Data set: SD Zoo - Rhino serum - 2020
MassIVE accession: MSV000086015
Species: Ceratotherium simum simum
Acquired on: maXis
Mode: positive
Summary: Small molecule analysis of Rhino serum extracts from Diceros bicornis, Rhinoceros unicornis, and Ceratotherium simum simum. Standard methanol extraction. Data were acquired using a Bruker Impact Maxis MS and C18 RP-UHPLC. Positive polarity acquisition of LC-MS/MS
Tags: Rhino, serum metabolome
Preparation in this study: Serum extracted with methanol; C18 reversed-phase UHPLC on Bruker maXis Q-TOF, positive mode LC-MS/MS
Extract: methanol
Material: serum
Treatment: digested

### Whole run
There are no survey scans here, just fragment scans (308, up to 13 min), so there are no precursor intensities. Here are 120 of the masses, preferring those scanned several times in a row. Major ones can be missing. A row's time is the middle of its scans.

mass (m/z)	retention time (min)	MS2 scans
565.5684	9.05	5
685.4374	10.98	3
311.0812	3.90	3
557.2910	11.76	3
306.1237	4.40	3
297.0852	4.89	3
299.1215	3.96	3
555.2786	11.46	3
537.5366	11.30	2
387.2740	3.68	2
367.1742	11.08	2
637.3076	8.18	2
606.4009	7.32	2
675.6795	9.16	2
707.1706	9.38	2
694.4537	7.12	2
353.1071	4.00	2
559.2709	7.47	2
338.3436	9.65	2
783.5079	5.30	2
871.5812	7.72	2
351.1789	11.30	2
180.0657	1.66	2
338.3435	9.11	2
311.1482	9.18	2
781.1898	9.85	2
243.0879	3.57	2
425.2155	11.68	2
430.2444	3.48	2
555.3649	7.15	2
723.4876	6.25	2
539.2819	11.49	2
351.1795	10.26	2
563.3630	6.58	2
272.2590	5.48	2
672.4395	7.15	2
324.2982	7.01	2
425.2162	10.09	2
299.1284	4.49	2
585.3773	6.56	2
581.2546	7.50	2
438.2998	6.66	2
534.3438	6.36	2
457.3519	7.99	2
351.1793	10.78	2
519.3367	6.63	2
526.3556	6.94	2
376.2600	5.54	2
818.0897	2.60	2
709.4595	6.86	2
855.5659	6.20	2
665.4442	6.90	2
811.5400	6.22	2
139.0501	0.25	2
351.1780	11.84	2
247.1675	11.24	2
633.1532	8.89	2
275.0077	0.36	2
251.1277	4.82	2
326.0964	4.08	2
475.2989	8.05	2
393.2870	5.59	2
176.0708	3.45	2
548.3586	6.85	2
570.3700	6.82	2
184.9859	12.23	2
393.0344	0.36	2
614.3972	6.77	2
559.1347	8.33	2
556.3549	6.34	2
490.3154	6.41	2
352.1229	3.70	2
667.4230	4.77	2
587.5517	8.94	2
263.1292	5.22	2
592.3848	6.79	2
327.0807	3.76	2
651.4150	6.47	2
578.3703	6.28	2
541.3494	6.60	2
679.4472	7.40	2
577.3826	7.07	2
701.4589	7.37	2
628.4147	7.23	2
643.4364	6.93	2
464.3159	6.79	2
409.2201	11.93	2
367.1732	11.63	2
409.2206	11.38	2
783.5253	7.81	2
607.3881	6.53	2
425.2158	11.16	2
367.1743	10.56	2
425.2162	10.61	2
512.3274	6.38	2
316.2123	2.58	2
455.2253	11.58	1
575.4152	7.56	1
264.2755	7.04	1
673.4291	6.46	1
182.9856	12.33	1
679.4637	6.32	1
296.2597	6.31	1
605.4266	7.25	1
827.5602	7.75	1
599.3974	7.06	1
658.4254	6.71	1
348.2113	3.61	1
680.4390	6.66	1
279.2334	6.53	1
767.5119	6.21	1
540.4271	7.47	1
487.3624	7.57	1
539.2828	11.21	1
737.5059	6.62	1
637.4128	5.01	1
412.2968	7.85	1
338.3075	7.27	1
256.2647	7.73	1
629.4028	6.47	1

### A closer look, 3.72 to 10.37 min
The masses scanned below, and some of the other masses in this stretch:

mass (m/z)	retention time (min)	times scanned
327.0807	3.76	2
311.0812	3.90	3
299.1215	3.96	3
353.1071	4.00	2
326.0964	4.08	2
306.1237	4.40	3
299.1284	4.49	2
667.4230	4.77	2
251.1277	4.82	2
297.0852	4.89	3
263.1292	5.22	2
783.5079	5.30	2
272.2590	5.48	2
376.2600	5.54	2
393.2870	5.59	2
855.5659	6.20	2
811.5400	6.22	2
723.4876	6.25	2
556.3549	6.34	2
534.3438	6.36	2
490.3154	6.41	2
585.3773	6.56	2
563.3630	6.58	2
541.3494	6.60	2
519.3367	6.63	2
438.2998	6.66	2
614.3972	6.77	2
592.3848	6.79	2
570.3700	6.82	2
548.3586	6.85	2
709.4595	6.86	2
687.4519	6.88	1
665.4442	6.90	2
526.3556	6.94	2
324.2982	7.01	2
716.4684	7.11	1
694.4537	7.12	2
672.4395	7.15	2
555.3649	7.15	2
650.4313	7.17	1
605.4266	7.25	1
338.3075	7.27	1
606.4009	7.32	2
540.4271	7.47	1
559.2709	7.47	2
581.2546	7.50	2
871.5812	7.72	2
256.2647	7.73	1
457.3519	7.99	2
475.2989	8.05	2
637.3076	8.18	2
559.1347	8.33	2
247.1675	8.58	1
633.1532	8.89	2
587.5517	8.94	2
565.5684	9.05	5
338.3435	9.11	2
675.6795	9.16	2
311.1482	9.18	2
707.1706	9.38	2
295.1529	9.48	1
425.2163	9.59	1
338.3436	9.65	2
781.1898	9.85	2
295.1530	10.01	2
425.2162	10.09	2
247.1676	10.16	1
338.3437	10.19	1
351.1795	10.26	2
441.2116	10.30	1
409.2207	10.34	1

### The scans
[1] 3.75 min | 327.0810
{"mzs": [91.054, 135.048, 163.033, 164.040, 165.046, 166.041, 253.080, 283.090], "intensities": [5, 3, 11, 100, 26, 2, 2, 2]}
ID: Candidate ion formulas, none certain: C17H15N2O3S+ 0.56; C14H13F2N2O5+ 0.34. The first would be C17H14N2O3S as [M+H]+. Under C17H15N2O3S+: peaks explained: 163.033 C8H7N2S+, 91.054 C7H7+. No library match.

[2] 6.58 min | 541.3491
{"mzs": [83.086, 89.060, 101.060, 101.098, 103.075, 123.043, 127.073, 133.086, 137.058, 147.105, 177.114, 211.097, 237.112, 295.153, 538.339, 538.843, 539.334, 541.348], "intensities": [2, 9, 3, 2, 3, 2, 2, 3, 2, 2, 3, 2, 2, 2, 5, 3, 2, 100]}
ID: Low-mass fragments fit 101.098 C6H13O+, 89.060 C4H9O2+, 83.086 C6H11+. Commonly read as 89.060 (polyethylene glycol unit), though other structures fit. No confident formula. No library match.

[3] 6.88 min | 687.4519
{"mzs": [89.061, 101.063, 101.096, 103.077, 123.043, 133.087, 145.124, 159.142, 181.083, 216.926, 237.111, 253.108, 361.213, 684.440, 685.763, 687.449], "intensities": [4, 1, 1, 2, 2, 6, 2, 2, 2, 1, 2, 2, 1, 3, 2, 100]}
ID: Low-mass fragments fit 103.077 C5H11O2+, 89.061 C4H9O2+. Commonly read as 89.061 (polyethylene glycol unit), though other structures fit. No confident formula. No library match.

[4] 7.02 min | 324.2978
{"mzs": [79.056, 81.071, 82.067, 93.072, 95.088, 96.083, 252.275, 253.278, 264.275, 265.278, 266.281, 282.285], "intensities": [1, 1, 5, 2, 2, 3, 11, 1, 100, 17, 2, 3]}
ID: Losses from the precursor: C2H4O2 to 264.275. Low-mass fragments fit 82.067 C5H8N+. No confident formula. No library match.

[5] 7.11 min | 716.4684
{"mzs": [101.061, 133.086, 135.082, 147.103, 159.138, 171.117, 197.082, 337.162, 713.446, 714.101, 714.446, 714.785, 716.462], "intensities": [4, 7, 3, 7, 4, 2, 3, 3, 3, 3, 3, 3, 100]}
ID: Best ion formula, uncertain: C34H70NO12S+. This scan alone may not settle the call.
Fragment ions: 716.462: precursor | 197.082: C10H13O4+ | 171.117: C13H15+ | 159.138: C9H19O2+ | 133.086: C6H13O3+ | 101.061: C5H9O2+

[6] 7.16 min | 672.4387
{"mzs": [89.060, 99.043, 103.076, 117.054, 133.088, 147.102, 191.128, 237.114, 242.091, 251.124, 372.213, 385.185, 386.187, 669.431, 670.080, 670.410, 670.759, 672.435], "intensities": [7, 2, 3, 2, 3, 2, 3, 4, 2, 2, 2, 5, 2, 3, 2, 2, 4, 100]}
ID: Low-mass fragments fit 117.054 C5H9O3+, 89.060 C4H9O2+. Commonly read as 89.060 (polyethylene glycol unit), though other structures fit. No confident formula. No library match.

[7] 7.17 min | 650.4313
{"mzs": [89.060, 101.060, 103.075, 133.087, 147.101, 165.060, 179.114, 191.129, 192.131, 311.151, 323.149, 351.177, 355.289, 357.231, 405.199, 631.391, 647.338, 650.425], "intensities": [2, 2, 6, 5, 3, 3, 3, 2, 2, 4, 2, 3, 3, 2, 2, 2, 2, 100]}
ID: Best ion formula, uncertain: C29H64NO14+. The call may need more than this one scan.
Fragment ions: 650.425: precursor | 405.199: C15H33O12+ | 323.149: C17H23O6+ | 311.151: C16H23O6+ | 191.129: C9H19O4+ | 147.101: C7H15O3+ | 133.087: C6H13O3+ | 103.075: C5H11O2+ | 101.060: C5H9O2+ | 89.060: C4H9O2+

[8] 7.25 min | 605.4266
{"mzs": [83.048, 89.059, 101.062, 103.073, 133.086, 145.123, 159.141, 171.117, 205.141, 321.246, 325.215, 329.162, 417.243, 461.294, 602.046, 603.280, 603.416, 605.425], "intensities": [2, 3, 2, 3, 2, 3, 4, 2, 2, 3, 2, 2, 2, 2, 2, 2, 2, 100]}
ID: Best ion formula, uncertain: C30H62NaO10+. This scan alone may not settle the call.

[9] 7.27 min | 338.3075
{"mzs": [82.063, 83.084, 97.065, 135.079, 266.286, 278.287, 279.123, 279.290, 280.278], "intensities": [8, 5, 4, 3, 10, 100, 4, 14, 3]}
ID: Probably Cer 21:1;O2, C21H41NO3, as [M+H-H2O]+.
Fragment ions: 278.287: C19H36N+ (C2H4O2 lost) | 266.286: C18H36N+ (C3H4O2 lost) | 83.084: C6H11+

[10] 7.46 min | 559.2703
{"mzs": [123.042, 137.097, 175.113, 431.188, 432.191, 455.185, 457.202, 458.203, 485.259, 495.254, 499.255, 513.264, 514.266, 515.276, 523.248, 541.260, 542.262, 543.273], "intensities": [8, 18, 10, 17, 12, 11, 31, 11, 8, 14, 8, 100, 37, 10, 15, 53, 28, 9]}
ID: Best ion formula, uncertain: C34H39O7+.
Fragment ions: 541.260: C34H37O6+ (H2O lost) | 523.248: C34H35O5+ (2 H2O lost) | 515.276: C33H39O5+ (CO2 lost) | 513.264: C33H37O5+ (CH2O2 lost) | 495.254: C33H35O4+ (CH2O2 + H2O lost) | 457.202: C29H29O5+ (C5H10O2 lost) | 455.185: C29H27O5+ (C5H12O2 lost) | 431.188: C27H27O5+ (C7H12O2 lost) | 175.113: C12H15O+ | 137.097: C9H13O+ | 123.042: C7H7O2+
Structure candidates for C34H38O7 [M+H]+, most likely first: CC1(C)CCCC2(C)C3=CC(=O)C(=O)C(=C4C(=O)C5C(C)(C)CCCC5(C)c5cc(O)c(O)cc54)C3=C(O)C(O)=C12 0.22 | CC(=O)C1=C(O)C2(O)C(=O)C3=C(O)c4c(O)ccc(-c5ccc(C(C)C)cc5)c4CC3(C)CC2(C)C(C(C)C)C1=O 0.06 | none of these 0.72

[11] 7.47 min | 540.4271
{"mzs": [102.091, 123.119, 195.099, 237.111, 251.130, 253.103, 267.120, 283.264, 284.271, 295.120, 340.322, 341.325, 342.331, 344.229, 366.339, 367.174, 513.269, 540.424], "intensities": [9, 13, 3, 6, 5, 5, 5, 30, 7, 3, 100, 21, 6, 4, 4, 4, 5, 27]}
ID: Ion C31H58NO6+, likely [M+H]+ of C31H57NO6; structure open.
Fragment ions: 540.424: precursor | 366.339: C23H44NO2+ (C8H14O4 lost) | 340.322: C21H42NO2+ | 283.264: C18H35O2+ | 251.130: C14H19O4+ | 237.111: C13H17O4+ | 102.091: C5H12NO+
Structure candidates for C31H57NO6 [M+H]+, most likely first: CCCCCCCCCCCCCCCC(=O)OCCN1C(C)(C)CC(OC(=O)CCC(=O)O)CC1(C)C (in silico) 0.23 | none of these 0.77

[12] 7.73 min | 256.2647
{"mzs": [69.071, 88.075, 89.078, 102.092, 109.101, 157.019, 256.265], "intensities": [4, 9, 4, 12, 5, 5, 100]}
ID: Tentatively Palmitamide, CCCCCCCCCCCCCCCC(N)=O or a related isomer (C16H33NO, [M+H]+).
Fragment ions: 256.265: precursor | 109.101: C8H13+ | 102.092: C5H12NO+ (C11H22 lost) | 88.075: C4H10NO+ (C12H24 lost) | 69.071: C5H9+ (C11H25NO lost)
Structure candidates for C16H33NO [M+H]+, most likely first: Palmitamide, CCCCCCCCCCCCCCCC(N)=O 0.33 | none of these 0.67

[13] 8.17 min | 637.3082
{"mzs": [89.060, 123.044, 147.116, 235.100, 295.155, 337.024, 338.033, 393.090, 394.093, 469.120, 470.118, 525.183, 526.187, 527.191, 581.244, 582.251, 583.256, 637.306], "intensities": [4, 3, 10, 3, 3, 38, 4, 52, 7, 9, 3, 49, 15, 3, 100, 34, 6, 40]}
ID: Losses from the precursor: C4H8 to 581.244. Candidate ion formulas, none certain: C29H49O15+ 0.33. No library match.

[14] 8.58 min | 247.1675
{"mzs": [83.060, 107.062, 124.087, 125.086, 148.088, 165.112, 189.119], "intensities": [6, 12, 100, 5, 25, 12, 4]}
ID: Best ion formula, uncertain: C12H19N6+.
Fragment ions: 165.112: C8H13N4+ (C4H6N2 lost) | 148.088: C8H10N3+ (C4H9N3 lost) | 124.087: C6H10N3+ (C6H9N3 lost) | 83.060: C4H7N2+ (C8H12N4 lost)

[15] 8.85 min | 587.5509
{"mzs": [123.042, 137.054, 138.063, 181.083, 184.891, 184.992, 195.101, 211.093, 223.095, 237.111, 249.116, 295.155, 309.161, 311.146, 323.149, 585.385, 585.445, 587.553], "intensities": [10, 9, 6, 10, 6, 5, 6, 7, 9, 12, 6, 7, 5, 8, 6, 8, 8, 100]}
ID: Best ion formula, uncertain: C36H72N2NaO2+. This ion alone may not settle the call.

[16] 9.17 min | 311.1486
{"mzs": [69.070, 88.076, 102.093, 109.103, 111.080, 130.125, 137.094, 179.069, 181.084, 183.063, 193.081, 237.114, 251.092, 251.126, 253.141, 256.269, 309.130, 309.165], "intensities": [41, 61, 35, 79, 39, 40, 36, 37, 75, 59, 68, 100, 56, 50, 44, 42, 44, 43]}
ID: Best ion formula, uncertain: C14H24NaO6+. This scan alone may not settle the call.
Fragment ions: 251.126: C12H20NaO4+ (C2H4O2 lost) | 237.114: C13H17O4+ | 183.063: C7H12NaO4+ (C7H12O2 lost) | 179.069: C8H12NaO3+ (C6H12O3 lost) | 137.094: C7H14NaO+ (C7H10O5 lost) | 111.080: C7H11O+ | 69.070: C5H9+

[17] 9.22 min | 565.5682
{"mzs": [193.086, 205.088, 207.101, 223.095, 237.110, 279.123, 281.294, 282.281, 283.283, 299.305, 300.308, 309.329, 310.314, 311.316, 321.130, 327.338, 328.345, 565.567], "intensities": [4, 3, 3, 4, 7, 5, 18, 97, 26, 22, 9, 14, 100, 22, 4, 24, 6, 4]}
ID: Ion formula C36H73N2O2+; adduct and structure open.
Fragment ions: 565.567: precursor | 327.338: C20H43N2O+ | 309.329: C20H41N2+ | 299.305: C18H39N2O+ | 282.281: C18H36NO+ | 281.294: C18H37N2+

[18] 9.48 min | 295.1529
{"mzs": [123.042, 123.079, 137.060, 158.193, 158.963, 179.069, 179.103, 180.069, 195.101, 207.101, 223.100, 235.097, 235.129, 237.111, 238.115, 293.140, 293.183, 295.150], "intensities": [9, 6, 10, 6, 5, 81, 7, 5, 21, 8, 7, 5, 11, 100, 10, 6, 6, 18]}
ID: Best ion formula, uncertain: C14H24NaO5+.
Fragment ions: 295.150: precursor | 235.129: C12H20NaO3+ (C2H4O2 lost) | 179.103: C9H16NaO2+ (C5H8O3 lost) | 179.069: C8H12NaO3+ (C6H12O2 lost) | 137.060: C8H9O2+
Structure candidates for C14H24O5 [M+Na]+, most likely first: 1,2-bis[(4S)-2,2-dimethyl-1,3-dioxolan-4-yl]but-3-en-2-ol, C=CC(O)(CC1COC(C)(C)O1)C1COC(C)(C)O1 0.16 | none of these 0.84

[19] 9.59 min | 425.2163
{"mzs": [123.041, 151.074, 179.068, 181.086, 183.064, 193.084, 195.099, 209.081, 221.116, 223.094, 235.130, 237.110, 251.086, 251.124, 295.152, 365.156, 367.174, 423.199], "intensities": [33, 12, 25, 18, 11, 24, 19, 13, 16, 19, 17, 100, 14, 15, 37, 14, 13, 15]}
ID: Ion C20H34NaO8+, likely [M+Na]+ of C20H34O8; structure open.
Fragment ions: 365.156: C17H26NaO7+ (C3H8O lost) | 251.124: C12H20NaO4+ (C8H14O4 lost) | 223.094: C10H16NaO4+ | 195.099: C9H16NaO3+ | 193.084: C9H14NaO3+ | 179.068: C8H12NaO3+ | 123.041: C5H8NaO2+

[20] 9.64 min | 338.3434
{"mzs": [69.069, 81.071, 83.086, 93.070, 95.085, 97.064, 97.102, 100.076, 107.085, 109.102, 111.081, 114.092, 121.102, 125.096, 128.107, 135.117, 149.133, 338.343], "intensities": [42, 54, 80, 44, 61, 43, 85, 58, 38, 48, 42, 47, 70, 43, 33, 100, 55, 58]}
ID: Ion C22H44NO+, likely [M+H]+ of C22H43NO; structure open.
Fragment ions: 338.343: precursor | 149.133: C11H17+ | 135.117: C10H15+ | 128.107: C7H14NO+ | 125.096: C8H13O+ | 121.102: C9H13+ | 114.092: C6H12NO+ | 111.081: C7H11O+ | 109.102: C8H13+ | 107.085: C8H11+ | 100.076: C5H10NO+ | 97.102: C7H13+ | 97.064: C6H9O+ | 95.085: C7H11+ | 93.070: C7H9+ | 83.086: C6H11+ | 81.071: C6H9+ | 69.069: C5H9+

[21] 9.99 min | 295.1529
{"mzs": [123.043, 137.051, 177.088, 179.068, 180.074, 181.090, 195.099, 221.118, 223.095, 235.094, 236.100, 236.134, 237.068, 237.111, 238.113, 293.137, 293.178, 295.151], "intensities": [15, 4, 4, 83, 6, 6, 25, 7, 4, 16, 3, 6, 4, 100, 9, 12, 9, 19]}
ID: Best ion formula, uncertain: C14H24NaO5+.
Fragment ions: 295.151: precursor | 235.094: C11H16NaO4+ (C3H8O lost) | 221.118: C13H17O3+ | 195.099: C9H16NaO3+ (C5H8O2 lost) | 179.068: C8H12NaO3+ (C6H12O2 lost) | 177.088: C9H14NaO2+ (C5H10O3 lost)
Structure candidates for C14H24O5 [M+Na]+, most likely first: 1,2-bis[(4S)-2,2-dimethyl-1,3-dioxolan-4-yl]but-3-en-2-ol, C=CC(O)(CC1COC(C)(C)O1)C1COC(C)(C)O1 0.16 | none of these 0.84

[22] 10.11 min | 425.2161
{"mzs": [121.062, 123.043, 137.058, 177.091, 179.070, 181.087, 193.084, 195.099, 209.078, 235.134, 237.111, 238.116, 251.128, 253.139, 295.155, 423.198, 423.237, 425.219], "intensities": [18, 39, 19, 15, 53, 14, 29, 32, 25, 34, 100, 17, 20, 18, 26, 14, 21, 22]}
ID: Ion C20H34NaO8+, likely [M+Na]+ of C20H34O8; structure open.
Fragment ions: 425.219: precursor | 253.139: C12H22NaO4+ (C8H12O4 lost) | 235.134: C14H19O3+ | 209.078: C9H14NaO4+ | 195.099: C9H16NaO3+ | 193.084: C9H14NaO3+ | 181.087: C10H13O3+ | 177.091: C11H13O2+ | 137.058: C6H10NaO2+ | 121.062: C6H10NaO+

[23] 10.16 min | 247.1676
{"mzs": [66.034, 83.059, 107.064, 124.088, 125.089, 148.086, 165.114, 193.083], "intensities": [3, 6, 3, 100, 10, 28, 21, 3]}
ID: Best ion formula, uncertain: C12H19N6+.
Fragment ions: 165.114: C8H13N4+ (C4H6N2 lost) | 148.086: C8H10N3+ (C4H9N3 lost) | 124.088: C6H10N3+ (C6H9N3 lost) | 83.059: C4H7N2+ (C8H12N4 lost)

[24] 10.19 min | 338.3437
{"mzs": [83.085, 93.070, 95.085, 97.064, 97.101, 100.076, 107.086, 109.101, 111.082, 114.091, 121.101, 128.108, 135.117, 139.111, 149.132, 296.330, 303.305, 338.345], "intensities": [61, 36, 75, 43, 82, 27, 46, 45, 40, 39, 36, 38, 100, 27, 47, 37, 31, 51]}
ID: Ion C22H44NO+, likely [M+H]+ of C22H43NO; structure open.
Fragment ions: 338.345: precursor | 303.305: C22H39+ (H2O + NH3 lost) | 296.330: C20H42N+ (C2H2O lost) | 149.132: C11H17+ | 139.111: C9H15O+ (C13H29N lost) | 135.117: C10H15+ | 128.108: C7H14NO+ | 121.101: C9H13+ | 114.091: C6H12NO+ | 111.082: C7H11O+ | 109.101: C8H13+ | 107.086: C8H11+ | 100.076: C5H10NO+ | 97.101: C7H13+ | 97.064: C6H9O+ | 95.085: C7H11+ | 93.070: C7H9+ | 83.085: C6H11+

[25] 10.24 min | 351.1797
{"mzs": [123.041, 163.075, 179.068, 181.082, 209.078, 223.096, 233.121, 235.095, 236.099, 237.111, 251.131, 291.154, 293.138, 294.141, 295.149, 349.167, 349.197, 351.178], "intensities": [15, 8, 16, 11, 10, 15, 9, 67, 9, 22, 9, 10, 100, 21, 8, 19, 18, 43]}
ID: Ion C17H28NaO6+, likely [M+Na]+ of C17H28O6; structure open.

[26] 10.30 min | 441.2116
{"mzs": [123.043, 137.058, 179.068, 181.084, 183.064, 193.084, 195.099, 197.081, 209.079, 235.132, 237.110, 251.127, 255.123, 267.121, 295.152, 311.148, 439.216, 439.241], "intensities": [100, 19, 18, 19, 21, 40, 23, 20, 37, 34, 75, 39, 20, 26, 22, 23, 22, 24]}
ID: Ion C20H34NaO9+, likely [M+Na]+ of C20H34O9; structure open. This scan alone may not settle the call.
Fragment ions: 295.152: C14H24NaO5+ (C6H10O4 lost) | 197.081: C10H13O4+ | 195.099: C9H16NaO3+ | 193.084: C9H14NaO3+ | 181.084: C8H14NaO3+ | 179.068: C8H12NaO3+

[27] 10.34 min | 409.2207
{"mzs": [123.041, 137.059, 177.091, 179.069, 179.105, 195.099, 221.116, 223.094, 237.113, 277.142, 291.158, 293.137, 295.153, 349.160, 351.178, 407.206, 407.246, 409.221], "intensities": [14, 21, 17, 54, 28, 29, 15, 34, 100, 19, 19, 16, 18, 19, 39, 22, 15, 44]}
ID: Candidate ion formulas, none certain: C20H34NaO7+ 0.17. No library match. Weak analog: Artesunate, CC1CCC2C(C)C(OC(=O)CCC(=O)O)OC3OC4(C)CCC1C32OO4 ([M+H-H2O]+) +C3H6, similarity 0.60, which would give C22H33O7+.

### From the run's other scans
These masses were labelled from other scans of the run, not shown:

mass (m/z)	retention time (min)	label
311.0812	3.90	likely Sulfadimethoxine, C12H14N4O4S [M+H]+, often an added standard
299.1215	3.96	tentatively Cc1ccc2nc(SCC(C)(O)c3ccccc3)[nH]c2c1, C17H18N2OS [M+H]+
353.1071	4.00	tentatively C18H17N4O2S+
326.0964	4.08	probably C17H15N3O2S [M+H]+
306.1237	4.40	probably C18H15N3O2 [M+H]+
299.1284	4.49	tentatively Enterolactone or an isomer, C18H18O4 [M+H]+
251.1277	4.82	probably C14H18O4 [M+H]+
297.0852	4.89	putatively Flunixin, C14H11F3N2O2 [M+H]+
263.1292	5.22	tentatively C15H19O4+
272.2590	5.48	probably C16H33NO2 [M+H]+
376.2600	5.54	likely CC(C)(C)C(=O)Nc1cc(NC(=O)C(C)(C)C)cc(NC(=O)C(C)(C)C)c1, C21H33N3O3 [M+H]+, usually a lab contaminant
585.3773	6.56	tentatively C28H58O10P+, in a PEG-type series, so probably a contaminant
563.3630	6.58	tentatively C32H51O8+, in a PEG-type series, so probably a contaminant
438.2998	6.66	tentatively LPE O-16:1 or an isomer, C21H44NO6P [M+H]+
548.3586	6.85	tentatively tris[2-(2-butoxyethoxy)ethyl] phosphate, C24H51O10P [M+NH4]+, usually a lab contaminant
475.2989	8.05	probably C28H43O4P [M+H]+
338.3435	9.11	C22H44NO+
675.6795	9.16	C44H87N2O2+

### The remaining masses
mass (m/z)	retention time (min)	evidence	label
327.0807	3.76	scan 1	no label
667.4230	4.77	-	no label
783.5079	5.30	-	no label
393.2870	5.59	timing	probably [M+NH4]+ of the molecule that gives 376.2600 (C21H33N3O3), usually a lab contaminant
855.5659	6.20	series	probably a PEG-type polymer or detergent, in a series 44.026 Da apart in neutral mass
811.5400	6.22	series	probably a PEG-type polymer or detergent, in a series 44.026 Da apart in neutral mass
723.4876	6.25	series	probably a PEG-type polymer or detergent, in a series 44.026 Da apart in neutral mass
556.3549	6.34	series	probably a PEG-type polymer or detergent, in a series 44.026 Da apart in neutral mass
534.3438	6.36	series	probably a PEG-type polymer or detergent, in a series 44.026 Da apart in neutral mass
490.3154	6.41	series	probably a PEG-type polymer or detergent, in a series 44.026 Da apart in neutral mass
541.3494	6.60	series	probably a PEG-type polymer or detergent, in a series 44.026 Da apart in neutral mass
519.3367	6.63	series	probably a PEG-type polymer or detergent, in a series 44.026 Da apart in neutral mass
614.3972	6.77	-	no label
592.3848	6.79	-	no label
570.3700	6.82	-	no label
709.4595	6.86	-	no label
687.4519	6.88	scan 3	no label
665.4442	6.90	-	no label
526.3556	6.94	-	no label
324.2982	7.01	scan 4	no label
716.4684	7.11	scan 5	tentatively C34H70NO12S+, in a PEG-type series, so probably a contaminant
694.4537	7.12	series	probably a PEG-type polymer or detergent, in a series 44.026 Da apart in neutral mass
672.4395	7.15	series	probably a PEG-type polymer or detergent, in a series 44.026 Da apart in neutral mass
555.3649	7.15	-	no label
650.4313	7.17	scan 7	tentatively C29H64NO14+, in a PEG-type series, so probably a contaminant
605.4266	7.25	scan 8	tentatively C30H62NaO10+
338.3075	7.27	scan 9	likely Cer 21:1;O2, C21H41NO3 [M+H-H2O]+
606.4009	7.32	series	probably a PEG-type polymer or detergent, in a series 44.026 Da apart in neutral mass
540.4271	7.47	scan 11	probably C31H57NO6 [M+H]+
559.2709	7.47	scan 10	tentatively C34H39O7+
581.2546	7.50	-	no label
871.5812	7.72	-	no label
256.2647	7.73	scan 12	tentatively Palmitamide or an isomer, C16H33NO [M+H]+, usually a lab contaminant
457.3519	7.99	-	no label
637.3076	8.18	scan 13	no label
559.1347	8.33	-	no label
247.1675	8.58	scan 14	tentatively C12H19N6+
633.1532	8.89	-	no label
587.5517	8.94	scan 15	tentatively C36H72N2NaO2+
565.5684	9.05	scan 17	C36H73N2O2+
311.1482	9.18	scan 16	tentatively C14H24NaO6+
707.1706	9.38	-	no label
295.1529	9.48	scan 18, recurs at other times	tentatively C14H24NaO5+ (perhaps background, or a peak's tail)
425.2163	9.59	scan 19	probably C20H34O8 [M+Na]+
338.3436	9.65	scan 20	probably C22H43NO [M+H]+
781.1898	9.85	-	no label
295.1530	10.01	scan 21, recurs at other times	tentatively C14H24NaO5+ (perhaps background, or a peak's tail)
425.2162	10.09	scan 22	probably C20H34O8 [M+Na]+
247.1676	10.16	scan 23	tentatively C12H19N6+
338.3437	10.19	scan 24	probably C22H43NO [M+H]+
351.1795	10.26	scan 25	probably C17H28O6 [M+Na]+
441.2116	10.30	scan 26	probably C20H34O9 [M+Na]+
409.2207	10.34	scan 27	no label

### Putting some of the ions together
- At 5.54 min, 2 masses probably come from one molecule, likely CC(C)(C)C(=O)Nc1cc(NC(=O)C(C)(C)C)cc(NC(=O)C(C)(C)C)c1 (C21H33N3O3), usually a lab contaminant: 376.2600 [M+H]+ and 393.2870 [M+NH4]+.